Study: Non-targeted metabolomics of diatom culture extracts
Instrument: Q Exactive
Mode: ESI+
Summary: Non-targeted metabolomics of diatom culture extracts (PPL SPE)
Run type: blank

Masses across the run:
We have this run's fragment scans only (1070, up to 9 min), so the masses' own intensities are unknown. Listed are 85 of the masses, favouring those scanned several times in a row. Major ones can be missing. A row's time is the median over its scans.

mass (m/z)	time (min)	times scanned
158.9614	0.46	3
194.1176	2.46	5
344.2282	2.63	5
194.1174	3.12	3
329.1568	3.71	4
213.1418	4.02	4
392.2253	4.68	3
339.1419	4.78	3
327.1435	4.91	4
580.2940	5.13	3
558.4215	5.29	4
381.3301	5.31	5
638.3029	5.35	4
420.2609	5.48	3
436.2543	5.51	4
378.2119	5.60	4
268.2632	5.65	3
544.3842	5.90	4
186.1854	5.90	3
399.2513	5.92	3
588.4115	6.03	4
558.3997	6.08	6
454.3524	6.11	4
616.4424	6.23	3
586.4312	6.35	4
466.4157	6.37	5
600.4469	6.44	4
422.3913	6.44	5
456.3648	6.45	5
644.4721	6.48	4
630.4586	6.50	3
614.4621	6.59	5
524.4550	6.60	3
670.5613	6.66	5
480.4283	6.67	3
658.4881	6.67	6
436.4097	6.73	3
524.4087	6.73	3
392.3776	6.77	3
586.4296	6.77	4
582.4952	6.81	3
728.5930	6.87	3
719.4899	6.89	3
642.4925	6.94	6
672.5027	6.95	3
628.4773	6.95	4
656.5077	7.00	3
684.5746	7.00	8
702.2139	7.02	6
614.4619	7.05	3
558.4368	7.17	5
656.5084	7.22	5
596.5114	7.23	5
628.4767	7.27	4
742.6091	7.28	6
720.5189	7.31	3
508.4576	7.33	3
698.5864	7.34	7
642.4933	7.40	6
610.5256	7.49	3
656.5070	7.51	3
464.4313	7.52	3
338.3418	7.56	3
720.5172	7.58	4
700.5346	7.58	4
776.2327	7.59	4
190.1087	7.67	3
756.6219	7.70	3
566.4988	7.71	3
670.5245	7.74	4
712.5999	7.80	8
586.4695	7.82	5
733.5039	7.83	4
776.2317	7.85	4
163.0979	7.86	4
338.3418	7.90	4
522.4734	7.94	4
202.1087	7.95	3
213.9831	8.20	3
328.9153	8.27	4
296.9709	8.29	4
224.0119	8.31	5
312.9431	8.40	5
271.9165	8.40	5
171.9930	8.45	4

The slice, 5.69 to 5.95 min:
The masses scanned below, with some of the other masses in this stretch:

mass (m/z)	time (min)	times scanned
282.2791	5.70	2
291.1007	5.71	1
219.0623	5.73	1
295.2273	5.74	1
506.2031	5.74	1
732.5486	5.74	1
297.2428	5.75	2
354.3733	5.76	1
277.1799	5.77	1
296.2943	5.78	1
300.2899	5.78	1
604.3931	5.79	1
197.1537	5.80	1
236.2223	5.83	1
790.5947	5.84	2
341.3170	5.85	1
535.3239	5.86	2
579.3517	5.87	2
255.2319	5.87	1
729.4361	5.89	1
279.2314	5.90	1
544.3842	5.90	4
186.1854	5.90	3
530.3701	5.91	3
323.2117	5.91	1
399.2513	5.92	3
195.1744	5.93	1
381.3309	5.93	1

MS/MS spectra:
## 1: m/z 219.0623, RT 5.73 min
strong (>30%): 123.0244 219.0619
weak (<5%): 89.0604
Tentatively 4,4`-Difluorobenzophenonen, O=C(c1ccc(F)cc1)c1ccc(F)cc1 or a related isomer (C13H8F2O, [M+H]+). Likely class: Benzene and substituted derivatives.
Assigned peaks: 123.0244 C7H4FO+ (C6H5F lost); 219.0619 precursor
Candidates for C13H8F2O [M+H]+, with the chance of each: 4,4`-Difluorobenzophenonen, O=C(c1ccc(F)cc1)c1ccc(F)cc1 (0.35); none of these (0.65)

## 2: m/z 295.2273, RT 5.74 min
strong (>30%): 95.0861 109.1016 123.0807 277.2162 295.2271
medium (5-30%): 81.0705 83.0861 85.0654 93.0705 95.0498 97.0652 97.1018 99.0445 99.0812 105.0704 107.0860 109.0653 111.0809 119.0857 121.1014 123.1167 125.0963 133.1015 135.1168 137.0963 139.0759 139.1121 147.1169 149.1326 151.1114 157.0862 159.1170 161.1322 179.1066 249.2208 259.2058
Composition C18H31O3+; not identified further.
Assigned peaks: 81.0705 C6H9+; 83.0861 C6H11+; 85.0654 C5H9O+; 93.0705 C7H9+; 95.0498 C6H7O+; 95.0861 C7H11+; 97.0652 C6H9O+; 97.1018 C7H13+; 99.0445 C5H7O2+; 99.0812 C6H11O+; 105.0704 C8H9+; 107.0860 C8H11+; 109.0653 C7H9O+; 109.1016 C8H13+; 111.0809 C7H11O+; 119.0857 C9H11+; 121.1014 C9H13+; 123.0807 C8H11O+; 123.1167 C9H15+; 125.0963 C8H13O+; 133.1015 C10H13+; 135.1168 C10H15+; 137.0963 C9H13O+; 139.0759 C8H11O2+; 139.1121 C9H15O+; 147.1169 C11H15+; 149.1326 C11H17+; 151.1114 C10H15O+; 157.0862 C8H13O3+; 159.1170 C12H15+; 161.1322 C12H17+; 179.1066 C11H15O2+; 249.2208 C17H29O+ (CH2O2 lost); 259.2058 C18H27O+ (2 H2O lost); 277.2162 C18H29O2+ (H2O lost); 295.2271 precursor

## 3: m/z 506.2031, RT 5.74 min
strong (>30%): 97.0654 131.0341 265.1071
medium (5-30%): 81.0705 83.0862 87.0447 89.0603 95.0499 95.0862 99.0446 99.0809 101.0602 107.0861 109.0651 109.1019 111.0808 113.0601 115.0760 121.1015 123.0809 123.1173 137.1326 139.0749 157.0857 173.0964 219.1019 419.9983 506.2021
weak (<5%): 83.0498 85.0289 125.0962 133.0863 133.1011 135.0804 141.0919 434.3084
Small ions: 137.1326 C10H17+, 123.1173 C9H15+, 123.0809 C8H11O+, 121.1015 C9H13+, 115.0760 C6H11O2+, 109.1019 C8H13+, 107.0861 C8H11+, 101.0602 C5H9O2+, 99.0809 C6H11O+, 99.0446 C5H7O2+, 97.0654 C6H9O+, 95.0862 C7H11+, 95.0499 C6H7O+, 89.0603 C4H9O2+, 87.0447 C4H7O2+, 83.0862 C6H11+, 81.0705 C6H9+. Candidate ion formulas, none certain: C25H32NO10+, score 0.48; C26H36NO5S2+, score 0.10.

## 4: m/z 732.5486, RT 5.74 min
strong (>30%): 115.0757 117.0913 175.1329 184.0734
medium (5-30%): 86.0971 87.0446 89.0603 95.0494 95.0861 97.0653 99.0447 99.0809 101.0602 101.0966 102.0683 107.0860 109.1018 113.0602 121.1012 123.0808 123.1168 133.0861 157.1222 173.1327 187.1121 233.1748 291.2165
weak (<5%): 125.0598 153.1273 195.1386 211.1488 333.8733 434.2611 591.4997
Small ions: 173.1327 C13H17+, 123.1168 C9H15+, 121.1012 C9H13+, 113.0602 C6H9O2+, 109.1018 C8H13+, 107.0860 C8H11+, 101.0966 C6H13O+, 101.0602 C5H9O2+, 99.0809 C6H11O+, 99.0447 C5H7O2+, 97.0653 C6H9O+, 95.0861 C7H11+, 89.0603 C4H9O2+, 87.0446 C4H7O2+, 86.0971 C5H12N+. Possible markers: 89.0603 (polyethylene glycol unit).

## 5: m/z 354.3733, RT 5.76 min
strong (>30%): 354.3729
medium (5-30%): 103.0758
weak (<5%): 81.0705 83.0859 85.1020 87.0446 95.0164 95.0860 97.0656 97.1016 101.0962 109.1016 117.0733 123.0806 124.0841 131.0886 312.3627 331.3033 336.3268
Precursor loses C2H2O to 312.3627. Small ions: 103.0758 C5H11O2+, 95.0860 C7H11+, 87.0446 C4H7O2+.

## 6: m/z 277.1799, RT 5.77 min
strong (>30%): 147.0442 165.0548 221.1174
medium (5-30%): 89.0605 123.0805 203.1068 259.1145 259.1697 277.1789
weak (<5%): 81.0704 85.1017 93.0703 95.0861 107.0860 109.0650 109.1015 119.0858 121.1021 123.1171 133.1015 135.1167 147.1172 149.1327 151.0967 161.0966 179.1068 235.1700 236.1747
Composition C17H25O3+; not identified further.
Assigned peaks: 95.0861 C7H11+; 121.1021 C9H13+; 123.0805 C8H11O+; 147.0442 C9H7O2+; 165.0548 C9H9O3+; 203.1068 C13H15O2+ (C4H10O lost); 221.1174 C13H17O3+ (C4H8 lost); 235.1700 C15H23O2+ (C2H2O lost); 259.1697 C17H23O2+ (H2O lost); 277.1789 precursor

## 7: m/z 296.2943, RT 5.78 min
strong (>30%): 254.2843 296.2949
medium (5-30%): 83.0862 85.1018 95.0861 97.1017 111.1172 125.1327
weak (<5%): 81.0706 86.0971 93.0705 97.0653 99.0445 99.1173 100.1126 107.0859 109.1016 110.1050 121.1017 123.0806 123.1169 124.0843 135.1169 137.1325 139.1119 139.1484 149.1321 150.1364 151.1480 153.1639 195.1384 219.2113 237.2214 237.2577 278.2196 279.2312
Composition C19H38NO+; not identified further.
Assigned peaks: 81.0706 C6H9+; 83.0862 C6H11+; 85.1018 C6H13+; 95.0861 C7H11+; 97.0653 C6H9O+; 97.1017 C7H13+; 107.0859 C8H11+; 109.1016 C8H13+; 111.1172 C8H15+; 121.1017 C9H13+; 123.0806 C8H11O+; 123.1169 C9H15+; 125.1327 C9H17+; 135.1169 C10H15+; 139.1484 C10H19+; 149.1321 C11H17+; 153.1639 C11H21+; 219.2113 C16H27+; 237.2214 C16H29O+ (C3H9N lost); 254.2843 C17H36N+ (C2H2O lost); 296.2949 precursor

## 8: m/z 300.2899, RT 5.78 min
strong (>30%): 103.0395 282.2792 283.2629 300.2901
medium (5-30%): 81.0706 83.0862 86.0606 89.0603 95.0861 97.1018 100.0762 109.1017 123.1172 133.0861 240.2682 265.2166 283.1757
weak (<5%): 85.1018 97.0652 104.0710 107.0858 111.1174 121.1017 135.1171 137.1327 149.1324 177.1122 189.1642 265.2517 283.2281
Composition C18H38NO2+; not identified further.
Assigned peaks: 81.0706 C6H9+; 83.0862 C6H11+; 86.0606 C4H8NO+; 95.0861 C7H11+; 97.1018 C7H13+; 100.0762 C5H10NO+; 109.1017 C8H13+; 123.1172 C9H15+; 240.2682 C16H34N+ (C2H4O2 lost); 282.2792 C18H36NO+ (H2O lost); 283.2629 C18H35O2+ (NH3 lost); 300.2901 precursor

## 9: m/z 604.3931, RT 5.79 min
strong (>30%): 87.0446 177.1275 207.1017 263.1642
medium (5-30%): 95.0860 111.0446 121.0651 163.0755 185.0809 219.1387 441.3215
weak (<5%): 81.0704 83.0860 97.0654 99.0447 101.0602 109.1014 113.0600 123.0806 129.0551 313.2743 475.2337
Small ions: 111.0446 C6H7O2+, 95.0860 C7H11+, 87.0446 C4H7O2+.

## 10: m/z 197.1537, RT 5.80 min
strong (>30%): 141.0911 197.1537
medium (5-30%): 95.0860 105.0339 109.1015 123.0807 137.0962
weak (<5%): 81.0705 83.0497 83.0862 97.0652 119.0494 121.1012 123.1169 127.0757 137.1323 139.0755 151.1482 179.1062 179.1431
Composition C12H21O2+; not identified further.
Assigned peaks: 83.0497 C5H7O+; 95.0860 C7H11+; 109.1015 C8H13+ (C4H8O2 lost); 123.0807 C8H11O+ (C4H10O lost); 127.0757 C7H11O2+ (C5H10 lost); 137.0962 C9H13O+ (C3H8O lost); 139.0755 C8H11O2+ (C4H10 lost); 141.0911 C8H13O2+ (C4H8 lost); 151.1482 C11H19+ (CH2O2 lost); 197.1537 precursor

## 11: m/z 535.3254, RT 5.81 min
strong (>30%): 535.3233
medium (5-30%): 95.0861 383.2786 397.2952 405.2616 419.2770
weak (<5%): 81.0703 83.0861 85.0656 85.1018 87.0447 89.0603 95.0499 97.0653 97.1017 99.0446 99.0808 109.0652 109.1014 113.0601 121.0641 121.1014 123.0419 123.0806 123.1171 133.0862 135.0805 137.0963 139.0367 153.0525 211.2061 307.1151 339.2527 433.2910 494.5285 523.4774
Best ion formula, uncertain: C28H48NaO8+.
Assigned peaks: 81.0703 C6H9+; 83.0861 C6H11+; 85.0656 C5H9O+; 85.1018 C6H13+; 95.0499 C6H7O+; 95.0861 C7H11+; 97.0653 C6H9O+; 97.1017 C7H13+; 99.0446 C5H7O2+; 109.0652 C7H9O+; 109.1014 C8H13+; 113.0601 C6H9O2+; 121.1014 C9H13+; 123.0419 C5H8NaO2+; 123.0806 C8H11O+; 123.1171 C9H15+; 135.0805 C9H11O+; 139.0367 C5H8NaO3+; 153.0525 C6H10NaO3+; 211.2061 C14H27O+; 307.1151 C14H20NaO6+; 405.2616 C22H38NaO5+; 419.2770 C23H40NaO5+; 535.3233 precursor

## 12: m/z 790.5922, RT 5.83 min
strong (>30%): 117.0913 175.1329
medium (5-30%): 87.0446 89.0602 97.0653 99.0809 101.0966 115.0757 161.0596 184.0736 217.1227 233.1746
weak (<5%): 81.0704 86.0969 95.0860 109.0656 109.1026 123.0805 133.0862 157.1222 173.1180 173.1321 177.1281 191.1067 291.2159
[M+NH4]+ of C39H80O14, probably CC(O)COC(C)COC(C)COC(C)COC(C)COC(C)COC(C)COC(C)COC(C)COC(C)COC(C)COC(C)COC(C)CO. Likely class: Organooxygen compounds.
Assigned peaks: 87.0446 C4H7O2+; 89.0602 C4H9O2+ (*COC(C)CO); 97.0653 C6H9O+; 99.0809 C6H11O+; 101.0966 C6H13O+; 115.0757 C6H11O2+; 117.0913 C6H13O2+; 123.0805 C8H11O+; 133.0862 C6H13O3+; 161.0596 C10H9O2+; 175.1329 C9H19O3+; 217.1227 C14H17O2+; 233.1746 C12H25O4+
Candidates for C39H80O14 [M+NH4]+, with the chance of each: CC(O)COC(C)COC(C)COC(C)COC(C)COC(C)COC(C)COC(C)COC(C)COC(C)COC(C)COC(C)COC(C)CO (0.73); none of these (0.27)

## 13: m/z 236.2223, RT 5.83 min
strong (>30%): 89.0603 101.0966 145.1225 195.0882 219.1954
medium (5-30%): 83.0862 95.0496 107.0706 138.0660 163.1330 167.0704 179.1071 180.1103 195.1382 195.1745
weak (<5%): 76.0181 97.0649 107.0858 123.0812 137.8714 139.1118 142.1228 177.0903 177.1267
Tentatively 1-[2-(2-butoxyethoxy)ethoxy]butane, CCCCOCCOCCOCCCC (C12H26O3, [M+NH4]+). The call may need more than this one scan.
Assigned peaks: 83.0862 C6H11+; 101.0966 C6H13O+; 107.0706 C4H11O3+; 163.1330 C8H19O3+ (C4H11N lost); 219.1954 C12H27O3+ (NH3 lost)
Candidates for C12H26O3 [M+NH4]+, with the chance of each: 1-[2-(2-butoxyethoxy)ethoxy]butane, CCCCOCCOCCOCCCC (0.52); none of these (0.48)

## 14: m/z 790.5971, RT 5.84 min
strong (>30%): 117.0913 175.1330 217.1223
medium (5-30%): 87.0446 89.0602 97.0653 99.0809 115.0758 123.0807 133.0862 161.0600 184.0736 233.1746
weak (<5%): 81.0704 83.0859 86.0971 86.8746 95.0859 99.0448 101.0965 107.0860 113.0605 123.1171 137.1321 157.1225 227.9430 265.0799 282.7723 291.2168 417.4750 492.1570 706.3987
Small ions: 99.0809 C6H11O+, 97.0653 C6H9O+, 89.0602 C4H9O2+, 87.0446 C4H7O2+.

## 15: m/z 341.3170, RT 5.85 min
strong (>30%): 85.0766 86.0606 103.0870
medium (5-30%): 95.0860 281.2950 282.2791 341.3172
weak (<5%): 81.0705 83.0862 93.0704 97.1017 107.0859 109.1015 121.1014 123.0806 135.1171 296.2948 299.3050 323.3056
C20H41N2O2+; most likely C20H40N2O2 as [M+H]+. No structure assigned.
Assigned peaks: 85.0766 C4H9N2+; 86.0606 C4H8NO+; 95.0860 C7H11+; 103.0870 C4H11N2O+; 109.1015 C8H13+; 281.2950 C18H37N2+ (C2H4O2 lost); 282.2791 C18H36NO+ (C2H5NO lost); 341.3172 precursor
Candidates for C20H40N2O2 [M+H]+, with the chance of each: CCCCCCCCCCCCCCCC(=O)NCCNC(C)=O (in silico) (0.20); none of these (0.80)

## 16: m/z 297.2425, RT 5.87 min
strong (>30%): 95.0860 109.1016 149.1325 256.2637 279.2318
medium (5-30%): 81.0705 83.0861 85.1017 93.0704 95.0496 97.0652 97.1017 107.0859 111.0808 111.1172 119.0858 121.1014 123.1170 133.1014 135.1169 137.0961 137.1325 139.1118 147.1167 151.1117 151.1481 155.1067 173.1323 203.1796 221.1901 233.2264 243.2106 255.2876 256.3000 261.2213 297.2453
Best ion formula, uncertain: C18H33O3+. Another ion of the same compound would help confirm this.
Assigned peaks: 81.0705 C6H9+; 83.0861 C6H11+; 85.1017 C6H13+; 93.0704 C7H9+; 95.0496 C6H7O+; 95.0860 C7H11+; 97.0652 C6H9O+; 97.1017 C7H13+; 107.0859 C8H11+; 109.1016 C8H13+; 111.0808 C7H11O+; 111.1172 C8H15+; 119.0858 C9H11+; 121.1014 C9H13+; 123.1170 C9H15+; 133.1014 C10H13+; 135.1169 C10H15+; 137.0961 C9H13O+; 137.1325 C10H17+; 139.1118 C9H15O+; 147.1167 C11H15+; 149.1325 C11H17+; 151.1117 C10H15O+; 151.1481 C11H19+; 155.1067 C9H15O2+; 203.1796 C15H23+; 221.1901 C15H25O+ (C3H8O2 lost); 233.2264 C17H29+ (CH2O2 + H2O lost); 243.2106 C18H27+ (3 H2O lost); 261.2213 C18H29O+ (2 H2O lost); 279.2318 C18H31O2+ (H2O lost); 297.2453 precursor

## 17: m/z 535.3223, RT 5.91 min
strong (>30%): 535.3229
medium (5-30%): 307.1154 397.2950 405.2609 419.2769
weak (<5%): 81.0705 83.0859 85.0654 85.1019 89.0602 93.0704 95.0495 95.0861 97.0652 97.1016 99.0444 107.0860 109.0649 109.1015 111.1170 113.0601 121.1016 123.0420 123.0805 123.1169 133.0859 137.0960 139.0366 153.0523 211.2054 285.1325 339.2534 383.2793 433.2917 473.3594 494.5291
Best ion formula, uncertain: C28H48NaO8+.
Assigned peaks: 81.0705 C6H9+; 83.0859 C6H11+; 85.0654 C5H9O+; 85.1019 C6H13+; 95.0495 C6H7O+; 95.0861 C7H11+; 97.0652 C6H9O+; 97.1016 C7H13+; 99.0444 C5H7O2+; 109.1015 C8H13+; 111.1170 C8H15+; 113.0601 C6H9O2+; 121.1016 C9H13+; 123.0420 C5H8NaO2+; 123.0805 C8H11O+; 123.1169 C9H15+; 137.0960 C9H13O+; 139.0366 C5H8NaO3+; 153.0523 C6H10NaO3+; 211.2054 C14H27O+; 285.1325 C12H22NaO6+; 307.1154 C14H20NaO6+; 405.2609 C22H38NaO5+; 419.2769 C23H40NaO5+; 433.2917 C24H42NaO5+; 535.3229 precursor

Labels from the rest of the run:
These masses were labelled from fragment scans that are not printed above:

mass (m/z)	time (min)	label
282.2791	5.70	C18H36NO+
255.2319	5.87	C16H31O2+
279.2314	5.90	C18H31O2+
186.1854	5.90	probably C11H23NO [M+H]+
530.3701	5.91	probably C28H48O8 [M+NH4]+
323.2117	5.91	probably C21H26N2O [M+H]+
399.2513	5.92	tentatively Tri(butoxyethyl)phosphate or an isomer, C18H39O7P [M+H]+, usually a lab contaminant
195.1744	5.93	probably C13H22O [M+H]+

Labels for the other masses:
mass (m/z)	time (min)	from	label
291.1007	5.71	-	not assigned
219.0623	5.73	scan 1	tentatively 4,4`-Difluorobenzophenonen or an isomer, C13H8F2O [M+H]+
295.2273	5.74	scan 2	C18H31O3+
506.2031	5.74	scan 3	not assigned
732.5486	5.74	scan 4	not assigned
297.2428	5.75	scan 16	tentatively C18H33O3+
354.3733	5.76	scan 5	not assigned
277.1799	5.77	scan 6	C17H25O3+
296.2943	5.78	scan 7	C19H38NO+
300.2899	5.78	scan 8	C18H38NO2+
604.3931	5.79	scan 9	not assigned
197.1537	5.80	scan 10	C12H21O2+
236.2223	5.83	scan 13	tentatively 1-[2-(2-butoxyethoxy)ethoxy]butane, C12H26O3 [M+NH4]+, usually a lab contaminant
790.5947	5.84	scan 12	likely CC(O)COC(C)COC(C)COC(C)COC(C)COC(C)COC(C)COC(C)COC(C)COC(C)COC(C)COC(C)COC(C)CO, C39H80O14 [M+NH4]+, usually a lab contaminant
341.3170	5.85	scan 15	probably C20H40N2O2 [M+H]+
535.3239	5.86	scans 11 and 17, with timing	probably [M+Na]+ of the molecule that gives 530.3701 (C28H48O8)
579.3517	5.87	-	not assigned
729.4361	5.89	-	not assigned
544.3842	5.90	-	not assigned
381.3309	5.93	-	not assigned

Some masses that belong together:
- At 5.91 min, 2 masses probably come from one molecule, C28H48O8: 530.3701 [M+NH4]+ and 535.3239 [M+Na]+.